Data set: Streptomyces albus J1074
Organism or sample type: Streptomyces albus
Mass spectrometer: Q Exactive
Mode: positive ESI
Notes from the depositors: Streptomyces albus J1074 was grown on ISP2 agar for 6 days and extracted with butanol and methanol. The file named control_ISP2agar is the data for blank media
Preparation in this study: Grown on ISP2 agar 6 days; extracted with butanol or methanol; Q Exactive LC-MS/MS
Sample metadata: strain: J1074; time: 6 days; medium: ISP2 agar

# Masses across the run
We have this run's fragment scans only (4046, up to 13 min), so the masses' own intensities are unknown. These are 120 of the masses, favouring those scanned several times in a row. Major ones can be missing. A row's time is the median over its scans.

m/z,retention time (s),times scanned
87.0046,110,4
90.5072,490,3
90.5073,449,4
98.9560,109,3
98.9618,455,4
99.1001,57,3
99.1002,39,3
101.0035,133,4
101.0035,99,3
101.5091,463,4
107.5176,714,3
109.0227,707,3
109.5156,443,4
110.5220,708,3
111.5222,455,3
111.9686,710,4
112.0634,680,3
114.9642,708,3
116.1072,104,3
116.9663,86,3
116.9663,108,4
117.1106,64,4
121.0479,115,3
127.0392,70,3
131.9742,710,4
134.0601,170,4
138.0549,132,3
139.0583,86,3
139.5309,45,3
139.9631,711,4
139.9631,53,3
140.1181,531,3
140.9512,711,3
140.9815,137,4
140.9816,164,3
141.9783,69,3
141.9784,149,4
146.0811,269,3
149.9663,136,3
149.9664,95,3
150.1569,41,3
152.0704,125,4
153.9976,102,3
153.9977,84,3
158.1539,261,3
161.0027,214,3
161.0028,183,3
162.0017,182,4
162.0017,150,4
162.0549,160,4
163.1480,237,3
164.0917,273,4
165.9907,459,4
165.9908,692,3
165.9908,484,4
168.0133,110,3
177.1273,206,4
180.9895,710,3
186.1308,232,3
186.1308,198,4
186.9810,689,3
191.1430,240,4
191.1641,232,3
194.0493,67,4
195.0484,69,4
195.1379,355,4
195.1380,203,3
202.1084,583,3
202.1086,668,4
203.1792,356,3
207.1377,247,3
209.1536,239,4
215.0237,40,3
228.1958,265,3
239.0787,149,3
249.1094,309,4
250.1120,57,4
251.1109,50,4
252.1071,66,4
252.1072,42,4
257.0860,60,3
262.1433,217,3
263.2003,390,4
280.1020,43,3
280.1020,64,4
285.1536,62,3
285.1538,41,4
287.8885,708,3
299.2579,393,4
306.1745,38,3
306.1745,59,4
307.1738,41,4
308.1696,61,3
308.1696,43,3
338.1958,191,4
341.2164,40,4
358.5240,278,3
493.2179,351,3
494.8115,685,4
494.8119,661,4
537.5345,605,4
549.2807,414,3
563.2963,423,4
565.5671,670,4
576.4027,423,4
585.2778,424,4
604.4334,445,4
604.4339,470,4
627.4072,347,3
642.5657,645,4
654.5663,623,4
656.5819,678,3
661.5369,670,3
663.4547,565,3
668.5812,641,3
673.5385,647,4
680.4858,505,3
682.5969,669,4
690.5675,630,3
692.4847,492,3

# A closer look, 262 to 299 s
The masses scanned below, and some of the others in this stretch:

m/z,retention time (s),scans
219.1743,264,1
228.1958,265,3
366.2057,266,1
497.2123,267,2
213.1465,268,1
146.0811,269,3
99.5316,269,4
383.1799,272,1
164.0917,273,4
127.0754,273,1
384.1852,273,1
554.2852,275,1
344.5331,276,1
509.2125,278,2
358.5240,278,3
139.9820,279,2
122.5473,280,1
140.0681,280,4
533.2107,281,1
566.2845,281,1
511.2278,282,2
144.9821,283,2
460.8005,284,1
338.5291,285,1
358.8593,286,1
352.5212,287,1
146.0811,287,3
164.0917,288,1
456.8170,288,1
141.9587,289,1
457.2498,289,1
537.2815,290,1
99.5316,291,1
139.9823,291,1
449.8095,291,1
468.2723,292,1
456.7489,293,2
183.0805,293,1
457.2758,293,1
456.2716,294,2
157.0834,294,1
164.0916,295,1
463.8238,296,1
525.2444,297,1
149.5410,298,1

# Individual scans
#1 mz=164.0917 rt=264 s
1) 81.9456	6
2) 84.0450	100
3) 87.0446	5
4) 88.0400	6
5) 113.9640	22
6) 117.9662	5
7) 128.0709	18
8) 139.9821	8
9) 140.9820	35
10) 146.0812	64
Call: C6H14NO4+; most likely C6H13NO4 as [M+H]+. No structure assigned. Class: Organooxygen compounds.
Candidates for C6H13NO4 [M+H]+, with the chance of each: 0.15 Mycosamine, CC(O)C(O)C(N)C(O)C=O | 0.13 2-Fucosamine, CC(O)C(O)C(O)C(N)C=O | 0.08 Fucosamine, CC1OC(O)C(N)C(O)C1O | 0.64 something else
Peak formulas, by exact mass: 146.0812: C6H12NO3+ | 128.0709: C6H10NO2+ | 88.0400: C3H6NO2+ | 87.0446: C4H7O2+ | 84.0450: C4H6NO+

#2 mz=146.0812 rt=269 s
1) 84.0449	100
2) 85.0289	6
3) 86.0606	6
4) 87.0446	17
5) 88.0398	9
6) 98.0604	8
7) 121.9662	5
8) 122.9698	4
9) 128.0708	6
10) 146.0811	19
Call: Comes out with scan 1, and together they fit one molecule, C6H13NO4, as [M+H]+ there and [M+H-H2O]+ here. So this ion is probably C6H12NO3+.
Peak formulas, by exact mass: 146.0811: C6H12NO3+ precursor | 128.0708: C6H10NO2+ | 98.0604: C5H8NO+ | 88.0398: C3H6NO2+ | 87.0446: C4H7O2+ | 86.0606: C4H8NO+ | 85.0289: C4H5O2+ | 84.0449: C4H6NO+

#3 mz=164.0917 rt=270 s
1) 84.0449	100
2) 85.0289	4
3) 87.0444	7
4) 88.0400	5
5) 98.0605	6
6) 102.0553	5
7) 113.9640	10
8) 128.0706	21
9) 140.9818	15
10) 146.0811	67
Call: C6H14NO4+; most likely C6H13NO4 as [M+H]+. No structure assigned.
Peak formulas, by exact mass: 146.0811: C6H12NO3+ | 128.0706: C6H10NO2+ | 102.0553: C4H8NO2+ | 98.0605: C5H8NO+ | 88.0400: C3H6NO2+ | 87.0444: C4H7O2+ | 85.0289: C4H5O2+ | 84.0449: C4H6NO+

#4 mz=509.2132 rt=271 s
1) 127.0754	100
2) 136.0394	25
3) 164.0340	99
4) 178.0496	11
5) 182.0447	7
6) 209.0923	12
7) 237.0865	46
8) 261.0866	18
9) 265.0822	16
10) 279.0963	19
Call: C24H33N2O10+; most likely C24H32N2O10 as [M+H]+. No structure assigned.
Peak formulas, by exact mass: 265.0822: C12H13N2O5+ | 261.0866: C13H13N2O4+ | 237.0865: C11H13N2O4+ | 209.0923: C10H13N2O3+ | 182.0447: C8H8NO4+ | 178.0496: C9H8NO3+ | 164.0340: C8H6NO3+ | 136.0394: C7H6NO2+ | 127.0754: C7H11O2+

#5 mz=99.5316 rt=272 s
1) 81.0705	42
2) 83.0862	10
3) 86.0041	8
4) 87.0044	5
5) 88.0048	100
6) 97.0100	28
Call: Unknown.

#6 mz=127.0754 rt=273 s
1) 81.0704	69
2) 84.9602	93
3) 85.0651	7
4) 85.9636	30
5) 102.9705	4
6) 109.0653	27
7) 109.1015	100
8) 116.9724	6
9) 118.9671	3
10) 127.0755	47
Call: C7H11O2+; most likely C7H10O2 as [M+H]+. No structure assigned. Much of the strong signal is not assigned to this ion.

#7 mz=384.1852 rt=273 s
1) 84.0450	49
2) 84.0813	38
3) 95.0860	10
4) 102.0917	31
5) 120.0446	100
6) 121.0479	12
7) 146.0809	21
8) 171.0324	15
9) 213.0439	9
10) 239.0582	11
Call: Fragments with one fitting formula: 146.0809 C6H12NO3+, 102.0917 C5H12NO+, 95.0860 C7H11+, 84.0813 C5H10N+, 84.0450 C4H6NO+. Often a marker: 84.0813 (lysine or pipecolate immonium), 84.0450 (glutamate or glutamine fragment); isomers are possible.

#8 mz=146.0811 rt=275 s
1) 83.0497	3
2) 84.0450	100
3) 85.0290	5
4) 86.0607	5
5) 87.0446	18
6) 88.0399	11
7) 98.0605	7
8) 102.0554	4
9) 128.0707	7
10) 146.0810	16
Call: Comes out with scan 1, and together they fit one molecule, C6H13NO4, as [M+H]+ there and [M+H-H2O]+ here. That would make the ion C6H12NO3+.
Peak formulas, by exact mass: 146.0810: C6H12NO3+ precursor | 128.0707: C6H10NO2+ | 98.0605: C5H8NO+ | 88.0399: C3H6NO2+ | 87.0446: C4H7O2+ | 86.0607: C4H8NO+ | 85.0290: C4H5O2+ | 84.0450: C4H6NO+

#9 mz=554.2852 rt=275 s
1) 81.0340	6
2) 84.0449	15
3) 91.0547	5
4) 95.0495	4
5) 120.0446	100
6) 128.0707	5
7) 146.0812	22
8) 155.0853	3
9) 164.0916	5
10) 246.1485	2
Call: Fragments with one fitting formula: 146.0812 C6H12NO3+, 91.0547 C7H7+, 84.0449 C4H6NO+, 81.0340 C5H5O+. Often a marker: 84.0449 (glutamate or glutamine fragment); isomers are possible. Ranked ion formulas (unconfirmed): C30H40N3O7+, score 0.22.

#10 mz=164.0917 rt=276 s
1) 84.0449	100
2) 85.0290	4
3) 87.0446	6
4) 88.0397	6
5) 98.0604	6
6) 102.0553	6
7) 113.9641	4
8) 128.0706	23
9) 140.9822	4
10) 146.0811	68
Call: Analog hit: a known compound | CC(NCCCC(=O)O)C(O)O | [M+H]+ | delta -14.0157 | -CH2. Likely C6H13NO4, observed as [M+H]+. The scaffold is a hypothesis.
Peak formulas, by exact mass: 146.0811: C6H12NO3+ | 128.0706: C6H10NO2+ | 102.0553: C4H8NO2+ | 98.0604: C5H8NO+ | 87.0446: C4H7O2+ | 84.0449: C4H6NO+

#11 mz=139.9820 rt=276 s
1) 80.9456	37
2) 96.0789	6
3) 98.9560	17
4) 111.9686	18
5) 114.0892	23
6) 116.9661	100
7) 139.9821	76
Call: Likely inorganic or metal-containing ion.

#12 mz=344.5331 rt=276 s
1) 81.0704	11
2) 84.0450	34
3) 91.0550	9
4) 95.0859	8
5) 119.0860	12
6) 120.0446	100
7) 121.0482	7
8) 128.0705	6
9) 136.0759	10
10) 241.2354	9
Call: Fragments with one fitting formula: 136.0759 C8H10NO+, 128.0705 C6H10NO2+, 119.0860 C9H11+, 95.0859 C7H11+, 91.0550 C7H7+, 84.0450 C4H6NO+, 81.0704 C6H9+. Often a marker: 84.0450 (glutamate or glutamine fragment); isomers are possible.

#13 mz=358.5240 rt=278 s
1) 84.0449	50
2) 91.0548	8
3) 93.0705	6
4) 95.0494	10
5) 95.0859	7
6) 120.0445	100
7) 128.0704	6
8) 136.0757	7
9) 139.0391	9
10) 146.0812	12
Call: Fragments with one fitting formula: 146.0812 C6H12NO3+, 139.0391 C7H7O3+, 136.0757 C8H10NO+, 95.0859 C7H11+, 95.0494 C6H7O+, 93.0705 C7H9+, 91.0548 C7H7+, 84.0449 C4H6NO+. Often a marker: 84.0449 (glutamate or glutamine fragment); isomers are possible.

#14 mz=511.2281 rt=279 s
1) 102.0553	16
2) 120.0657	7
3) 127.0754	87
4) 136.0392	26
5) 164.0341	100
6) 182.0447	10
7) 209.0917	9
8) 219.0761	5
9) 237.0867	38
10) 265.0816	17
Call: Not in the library, but it fragments like 2-ethyl-4-[(z)-2-[(3-formamido-2-hydroxybenzoyl)amino]but-2-enoyl]oxy-3-(2-methylbutanoyloxy)pentanoic acid (CC=C(NC(=O)c1cccc(NC=O)c1O)C(=O)OC(C)C(OC(=O)C(C)CC)C(CC)C(=O)O) offset by +18.0106 = +H2O. That gives C24H35N2O10+. The formula is firmer than the structure.
Peak formulas, by exact mass: 265.0816: C12H13N2O5+ | 237.0867: C11H13N2O4+ | 219.0761: C11H11N2O3+ | 209.0917: C10H13N2O3+ | 182.0447: C8H8NO4+ | 164.0341: C8H6NO3+ | 136.0392: C7H6NO2+ | 127.0754: C7H11O2+

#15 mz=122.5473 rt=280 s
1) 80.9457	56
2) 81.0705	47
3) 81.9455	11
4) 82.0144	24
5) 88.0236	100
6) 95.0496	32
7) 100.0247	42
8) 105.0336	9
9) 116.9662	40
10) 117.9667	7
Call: Unassigned.

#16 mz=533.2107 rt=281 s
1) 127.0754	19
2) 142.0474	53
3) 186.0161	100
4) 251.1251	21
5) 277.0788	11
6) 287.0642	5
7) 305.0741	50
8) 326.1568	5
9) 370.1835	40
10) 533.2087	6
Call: C24H34N2NaO10+; most likely C24H34N2O10 as [M+Na]+. No structure assigned.
Candidates for C24H34N2O10 [M+Na]+, with the chance of each: 0.09 CCC(C)C(=O)OC(C(C)OC(=O)C(NC(=O)c1cccc(NC=O)c1O)C(C)O)C(CC)C(=O)O (in silico) | 0.09 Antimycin B1, CC(C)CCC(=O)OC(C(C)OC(=O)C(NC(=O)c1cccc(NC=O)c1O)C(C)O)C(C)C(=O)O | 0.82 something else
Peak formulas, by exact mass: 533.2087: C24H34N2NaO10+ precursor | 370.1835: C16H29NNaO7+ | 305.0741: C12H14N2NaO6+ | 287.0642: C12H12N2NaO5+ | 277.0788: C10H15NO8+• | 186.0161: C8H5NNaO3+ | 142.0474: C4H9NNaO3+ | 127.0754: C7H11O2+

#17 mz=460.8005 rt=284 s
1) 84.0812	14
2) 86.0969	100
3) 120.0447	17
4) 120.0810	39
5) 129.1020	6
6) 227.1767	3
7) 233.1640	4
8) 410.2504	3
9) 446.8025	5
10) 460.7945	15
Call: Fragments with one fitting formula: 120.0810 C8H10N+, 86.0969 C5H12N+, 84.0812 C5H10N+. Often a marker: 120.0810 (phenylalanine immonium), 86.0969 (leucine or isoleucine immonium); isomers are possible.

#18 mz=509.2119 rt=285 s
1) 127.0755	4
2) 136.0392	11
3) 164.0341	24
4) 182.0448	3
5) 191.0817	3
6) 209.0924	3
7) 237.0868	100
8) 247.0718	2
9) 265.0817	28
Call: Composition C24H33N2O10+; not identified further. Class: Benzene and substituted derivatives.
Peak formulas, by exact mass: 265.0817: C12H13N2O5+ | 237.0868: C11H13N2O4+ | 164.0341: C8H6NO3+ | 136.0392: C7H6NO2+ | 127.0755: C7H11O2+

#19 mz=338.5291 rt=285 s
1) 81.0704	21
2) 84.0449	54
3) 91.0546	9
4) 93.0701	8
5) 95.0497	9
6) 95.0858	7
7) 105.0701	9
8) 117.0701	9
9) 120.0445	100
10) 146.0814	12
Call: Fragments with one fitting formula: 117.0701 C9H9+, 105.0701 C8H9+, 95.0858 C7H11+, 95.0497 C6H7O+, 93.0701 C7H9+, 91.0546 C7H7+, 84.0449 C4H6NO+, 81.0704 C6H9+. Often a marker: 84.0449 (glutamate or glutamine fragment); isomers are possible.

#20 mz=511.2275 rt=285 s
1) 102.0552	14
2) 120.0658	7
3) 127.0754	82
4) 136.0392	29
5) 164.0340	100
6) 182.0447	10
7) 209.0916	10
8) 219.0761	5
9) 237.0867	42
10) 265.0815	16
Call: Appears at about the same time as scan 16, and together they fit one molecule, C24H34N2O10, as [M+Na]+ there and [M+H]+ here. So this ion is probably C24H35N2O10+.
Peak formulas, by exact mass: 265.0815: C12H13N2O5+ | 237.0867: C11H13N2O4+ | 219.0761: C11H11N2O3+ | 209.0916: C10H13N2O3+ | 182.0447: C8H8NO4+ | 164.0340: C8H6NO3+ | 136.0392: C7H6NO2+ | 127.0754: C7H11O2+

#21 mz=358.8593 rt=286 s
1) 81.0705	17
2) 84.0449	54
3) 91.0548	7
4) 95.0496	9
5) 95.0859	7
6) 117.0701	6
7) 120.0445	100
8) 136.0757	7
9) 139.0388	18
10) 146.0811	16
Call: Fragments with one fitting formula: 146.0811 C6H12NO3+, 139.0388 C7H7O3+, 136.0757 C8H10NO+, 117.0701 C9H9+, 95.0859 C7H11+, 95.0496 C6H7O+, 91.0548 C7H7+, 84.0449 C4H6NO+, 81.0705 C6H9+. Often a marker: 84.0449 (glutamate or glutamine fragment); isomers are possible.

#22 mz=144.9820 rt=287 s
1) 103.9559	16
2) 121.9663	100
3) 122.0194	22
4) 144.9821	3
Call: Likely inorganic or metal-containing ion.

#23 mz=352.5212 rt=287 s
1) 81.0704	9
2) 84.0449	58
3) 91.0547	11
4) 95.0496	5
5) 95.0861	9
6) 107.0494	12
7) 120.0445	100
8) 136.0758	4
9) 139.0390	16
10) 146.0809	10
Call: Fragments with one fitting formula: 146.0809 C6H12NO3+, 139.0390 C7H7O3+, 107.0494 C7H7O+, 95.0861 C7H11+, 91.0547 C7H7+, 84.0449 C4H6NO+, 81.0704 C6H9+. Often a marker: 84.0449 (glutamate or glutamine fragment); isomers are possible.

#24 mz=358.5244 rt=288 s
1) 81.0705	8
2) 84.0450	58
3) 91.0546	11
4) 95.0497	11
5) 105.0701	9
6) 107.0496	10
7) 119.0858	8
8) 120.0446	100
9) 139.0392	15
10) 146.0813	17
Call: Fragments with one fitting formula: 146.0813 C6H12NO3+, 139.0392 C7H7O3+, 119.0858 C9H11+, 107.0496 C7H7O+, 105.0701 C8H9+, 95.0497 C6H7O+, 91.0546 C7H7+, 84.0450 C4H6NO+, 81.0705 C6H9+. Often a marker: 84.0450 (glutamate or glutamine fragment); isomers are possible.

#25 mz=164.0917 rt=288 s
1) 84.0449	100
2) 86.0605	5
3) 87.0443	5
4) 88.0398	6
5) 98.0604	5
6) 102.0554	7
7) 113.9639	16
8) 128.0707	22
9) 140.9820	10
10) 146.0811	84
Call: C6H14NO4+; most likely C6H13NO4 as [M+H]+. No structure assigned.
Candidates for C6H13NO4 [M+H]+, with the chance of each: 0.15 Mycosamine, CC(O)C(O)C(N)C(O)C=O | 0.13 2-Fucosamine, CC(O)C(O)C(O)C(N)C=O | 0.08 Fucosamine, CC1OC(O)C(N)C(O)C1O | 0.64 something else
Peak formulas, by exact mass: 146.0811: C6H12NO3+ | 128.0707: C6H10NO2+ | 102.0554: C4H8NO2+ | 98.0604: C5H8NO+ | 88.0398: C3H6NO2+ | 87.0443: C4H7O2+ | 86.0605: C4H8NO+ | 84.0449: C4H6NO+

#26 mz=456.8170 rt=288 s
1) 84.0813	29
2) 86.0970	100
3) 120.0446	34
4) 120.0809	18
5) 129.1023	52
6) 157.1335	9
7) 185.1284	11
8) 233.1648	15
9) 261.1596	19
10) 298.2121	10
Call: Fragments with one fitting formula: 157.1335 C8H17N2O+, 129.1023 C6H13N2O+, 120.0809 C8H10N+, 86.0970 C5H12N+, 84.0813 C5H10N+. Often a marker: 120.0809 (phenylalanine immonium), 86.0970 (leucine or isoleucine immonium), 84.0813 (lysine or pipecolate immonium); isomers are possible.

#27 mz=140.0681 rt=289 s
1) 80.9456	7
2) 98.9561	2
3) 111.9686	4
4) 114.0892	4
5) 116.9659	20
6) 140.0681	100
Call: Likely inorganic or metal-containing ion.

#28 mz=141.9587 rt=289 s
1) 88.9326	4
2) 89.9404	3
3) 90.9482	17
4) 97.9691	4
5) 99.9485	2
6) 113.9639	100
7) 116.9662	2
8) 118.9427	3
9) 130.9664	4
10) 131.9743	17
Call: Likely inorganic or metal-containing ion.

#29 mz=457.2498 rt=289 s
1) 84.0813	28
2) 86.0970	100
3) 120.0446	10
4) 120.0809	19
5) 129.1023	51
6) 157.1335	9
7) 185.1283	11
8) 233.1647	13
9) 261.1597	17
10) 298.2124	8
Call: Fragments with one fitting formula: 157.1335 C8H17N2O+, 129.1023 C6H13N2O+, 120.0809 C8H10N+, 86.0970 C5H12N+, 84.0813 C5H10N+. Often a marker: 120.0809 (phenylalanine immonium), 86.0970 (leucine or isoleucine immonium), 84.0813 (lysine or pipecolate immonium); isomers are possible. Ranked ion formulas (unconfirmed): C17H37N4O10+, score 0.19.

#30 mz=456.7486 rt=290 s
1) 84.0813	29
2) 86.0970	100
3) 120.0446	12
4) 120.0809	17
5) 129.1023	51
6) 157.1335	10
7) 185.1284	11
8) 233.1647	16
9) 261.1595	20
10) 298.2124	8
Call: Fragments with one fitting formula: 157.1335 C8H17N2O+, 129.1023 C6H13N2O+, 120.0809 C8H10N+, 86.0970 C5H12N+, 84.0813 C5H10N+. Often a marker: 120.0809 (phenylalanine immonium), 86.0970 (leucine or isoleucine immonium), 84.0813 (lysine or pipecolate immonium); isomers are possible.

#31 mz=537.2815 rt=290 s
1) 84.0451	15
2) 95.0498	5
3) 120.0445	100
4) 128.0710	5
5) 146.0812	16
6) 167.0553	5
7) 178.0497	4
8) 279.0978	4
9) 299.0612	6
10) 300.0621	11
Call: Fragments with one fitting formula: 146.0812 C6H12NO3+, 84.0451 C4H6NO+.

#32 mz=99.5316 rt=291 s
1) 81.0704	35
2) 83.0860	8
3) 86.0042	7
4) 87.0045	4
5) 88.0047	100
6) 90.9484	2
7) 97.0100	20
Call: No confident match or formula.

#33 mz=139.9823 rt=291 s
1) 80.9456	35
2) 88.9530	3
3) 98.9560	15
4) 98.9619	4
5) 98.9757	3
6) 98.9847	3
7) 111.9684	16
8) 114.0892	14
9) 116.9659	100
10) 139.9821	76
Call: Likely inorganic or metal-containing ion.

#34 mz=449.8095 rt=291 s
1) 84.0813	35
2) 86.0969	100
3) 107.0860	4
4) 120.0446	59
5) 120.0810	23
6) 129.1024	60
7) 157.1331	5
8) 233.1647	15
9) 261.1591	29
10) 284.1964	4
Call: Fragments with one fitting formula: 129.1024 C6H13N2O+, 120.0810 C8H10N+, 86.0969 C5H12N+, 84.0813 C5H10N+. Often a marker: 120.0810 (phenylalanine immonium), 86.0969 (leucine or isoleucine immonium), 84.0813 (lysine or pipecolate immonium); isomers are possible.

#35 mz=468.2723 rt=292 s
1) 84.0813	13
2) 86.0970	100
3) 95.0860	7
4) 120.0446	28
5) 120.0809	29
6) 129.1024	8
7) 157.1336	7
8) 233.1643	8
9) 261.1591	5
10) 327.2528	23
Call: Fragments with one fitting formula: 157.1336 C8H17N2O+, 129.1024 C6H13N2O+, 120.0809 C8H10N+, 95.0860 C7H11+, 86.0970 C5H12N+, 84.0813 C5H10N+. Often a marker: 120.0809 (phenylalanine immonium), 86.0970 (leucine or isoleucine immonium); isomers are possible.

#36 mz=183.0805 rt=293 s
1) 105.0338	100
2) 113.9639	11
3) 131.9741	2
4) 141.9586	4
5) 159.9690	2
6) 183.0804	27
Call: Best structure, with high confidence: Benzophenone, O=C(c1ccccc1)c1ccccc1 (C13H10O, [M+H]+). Class: Benzene and substituted derivatives.
Candidates for C13H10O [M+H]+, with the chance of each: 0.95 Benzophenone, O=C(c1ccccc1)c1ccccc1 | 0.05 something else
Peak formulas, by exact mass: 183.0804: C13H11O+ precursor | 105.0338: C7H5O+ benzoyl

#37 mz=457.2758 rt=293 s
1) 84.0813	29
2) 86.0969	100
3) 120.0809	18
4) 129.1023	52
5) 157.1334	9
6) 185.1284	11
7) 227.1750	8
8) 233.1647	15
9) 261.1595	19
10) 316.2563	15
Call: Tentatively the lipid LPE 15:0;O (C20H42NO8P, [M+H]+). What was isolated is the M+1 isotope of that ion.

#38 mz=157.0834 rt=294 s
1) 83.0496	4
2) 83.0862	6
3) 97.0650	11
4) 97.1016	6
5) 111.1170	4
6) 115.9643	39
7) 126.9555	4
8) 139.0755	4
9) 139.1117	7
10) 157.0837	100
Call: Fragments with one fitting formula: 83.0496 C5H7O+.

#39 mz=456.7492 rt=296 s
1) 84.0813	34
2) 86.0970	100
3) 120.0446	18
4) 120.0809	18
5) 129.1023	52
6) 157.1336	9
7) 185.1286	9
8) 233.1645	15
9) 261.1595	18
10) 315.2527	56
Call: Fragments with one fitting formula: 157.1336 C8H17N2O+, 129.1023 C6H13N2O+, 120.0809 C8H10N+, 86.0970 C5H12N+, 84.0813 C5H10N+. Often a marker: 120.0809 (phenylalanine immonium), 86.0970 (leucine or isoleucine immonium), 84.0813 (lysine or pipecolate immonium); isomers are possible.

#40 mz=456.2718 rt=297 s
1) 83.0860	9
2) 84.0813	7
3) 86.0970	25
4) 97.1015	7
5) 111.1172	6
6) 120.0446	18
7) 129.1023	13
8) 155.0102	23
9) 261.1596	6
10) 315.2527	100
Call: Tentatively the lipid LPE 15:0;O (C20H42NO8P, [M+H]+).
Peak formulas, by exact mass: 315.2527: C18H35O4+ | 155.0102: C3H8O5P+ | 120.0446: C7H6NO+ | 111.1172: C8H15+ | 97.1015: C7H13+ | 86.0970: C5H12N+ | 84.0813: C5H10N+ | 83.0860: C6H11+

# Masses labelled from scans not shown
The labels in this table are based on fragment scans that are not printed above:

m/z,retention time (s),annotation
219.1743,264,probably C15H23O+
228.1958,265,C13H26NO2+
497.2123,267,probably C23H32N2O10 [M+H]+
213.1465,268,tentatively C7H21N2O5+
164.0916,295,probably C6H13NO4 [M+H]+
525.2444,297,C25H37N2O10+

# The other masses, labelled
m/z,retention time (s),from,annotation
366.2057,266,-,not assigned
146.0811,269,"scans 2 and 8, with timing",probably [M+H-H2O]+ of the molecule that gives 164.0917 (C6H13NO4)
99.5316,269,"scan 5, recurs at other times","not assigned (perhaps background, or a peak's tail)"
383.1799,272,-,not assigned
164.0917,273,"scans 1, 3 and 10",probably C6H13NO4 [M+H]+
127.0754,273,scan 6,probably C7H10O2 [M+H]+ (the spectrum may be mixed)
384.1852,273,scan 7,not assigned
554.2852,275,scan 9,not assigned
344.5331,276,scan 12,not assigned
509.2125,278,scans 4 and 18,probably C24H32N2O10 [M+H]+
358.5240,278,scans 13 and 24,not assigned
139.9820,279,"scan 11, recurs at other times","probably an inorganic or metal-containing ion (perhaps background, or a peak's tail)"
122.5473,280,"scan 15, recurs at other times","not assigned (perhaps background, or a peak's tail)"
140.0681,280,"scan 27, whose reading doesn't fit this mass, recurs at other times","not assigned (perhaps background, or a peak's tail)"
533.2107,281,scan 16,probably C24H34N2O10 [M+Na]+
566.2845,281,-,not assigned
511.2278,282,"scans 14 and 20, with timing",probably [M+H]+ of the molecule that gives 533.2107 (C24H34N2O10)
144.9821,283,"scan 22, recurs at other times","probably an inorganic or metal-containing ion (perhaps background, or a peak's tail)"
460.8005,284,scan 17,not assigned
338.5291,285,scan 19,not assigned
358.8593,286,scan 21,not assigned
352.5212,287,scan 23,not assigned
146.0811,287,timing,probably [M+H-H2O]+ of the molecule that gives 164.0917 (C6H13NO4)
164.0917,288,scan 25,probably C6H13NO4 [M+H]+
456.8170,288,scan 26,not assigned
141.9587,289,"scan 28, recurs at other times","probably an inorganic or metal-containing ion (perhaps background, or a peak's tail)"
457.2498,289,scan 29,not assigned
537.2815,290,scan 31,not assigned
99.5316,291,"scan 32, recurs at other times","not assigned (perhaps background, or a peak's tail)"
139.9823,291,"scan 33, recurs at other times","probably an inorganic or metal-containing ion (perhaps background, or a peak's tail)"
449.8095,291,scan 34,not assigned
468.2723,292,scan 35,not assigned
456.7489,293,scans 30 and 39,not assigned
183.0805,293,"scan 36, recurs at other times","Benzophenone, C13H10O [M+H]+, usually a lab contaminant (perhaps background, or a peak's tail)"
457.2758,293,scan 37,perhaps an isotope peak of C20H43NO8P+
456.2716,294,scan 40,"tentatively LPE 15:0;O, C20H42NO8P [M+H]+"
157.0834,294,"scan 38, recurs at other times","not assigned (perhaps background, or a peak's tail)"
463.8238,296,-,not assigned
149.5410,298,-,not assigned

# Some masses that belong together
- At 273 s, 2 masses probably come from one molecule, C6H13NO4: 164.0917 [M+H]+ and 146.0811 [M+H-H2O]+.
- At 281 s, 2 masses probably come from one molecule, C24H34N2O10: 533.2107 [M+Na]+ and 511.2278 [M+H]+.
- At 288 s, 2 masses probably come from one molecule, C6H13NO4: 164.0917 [M+H]+ and 146.0811 [M+H-H2O]+.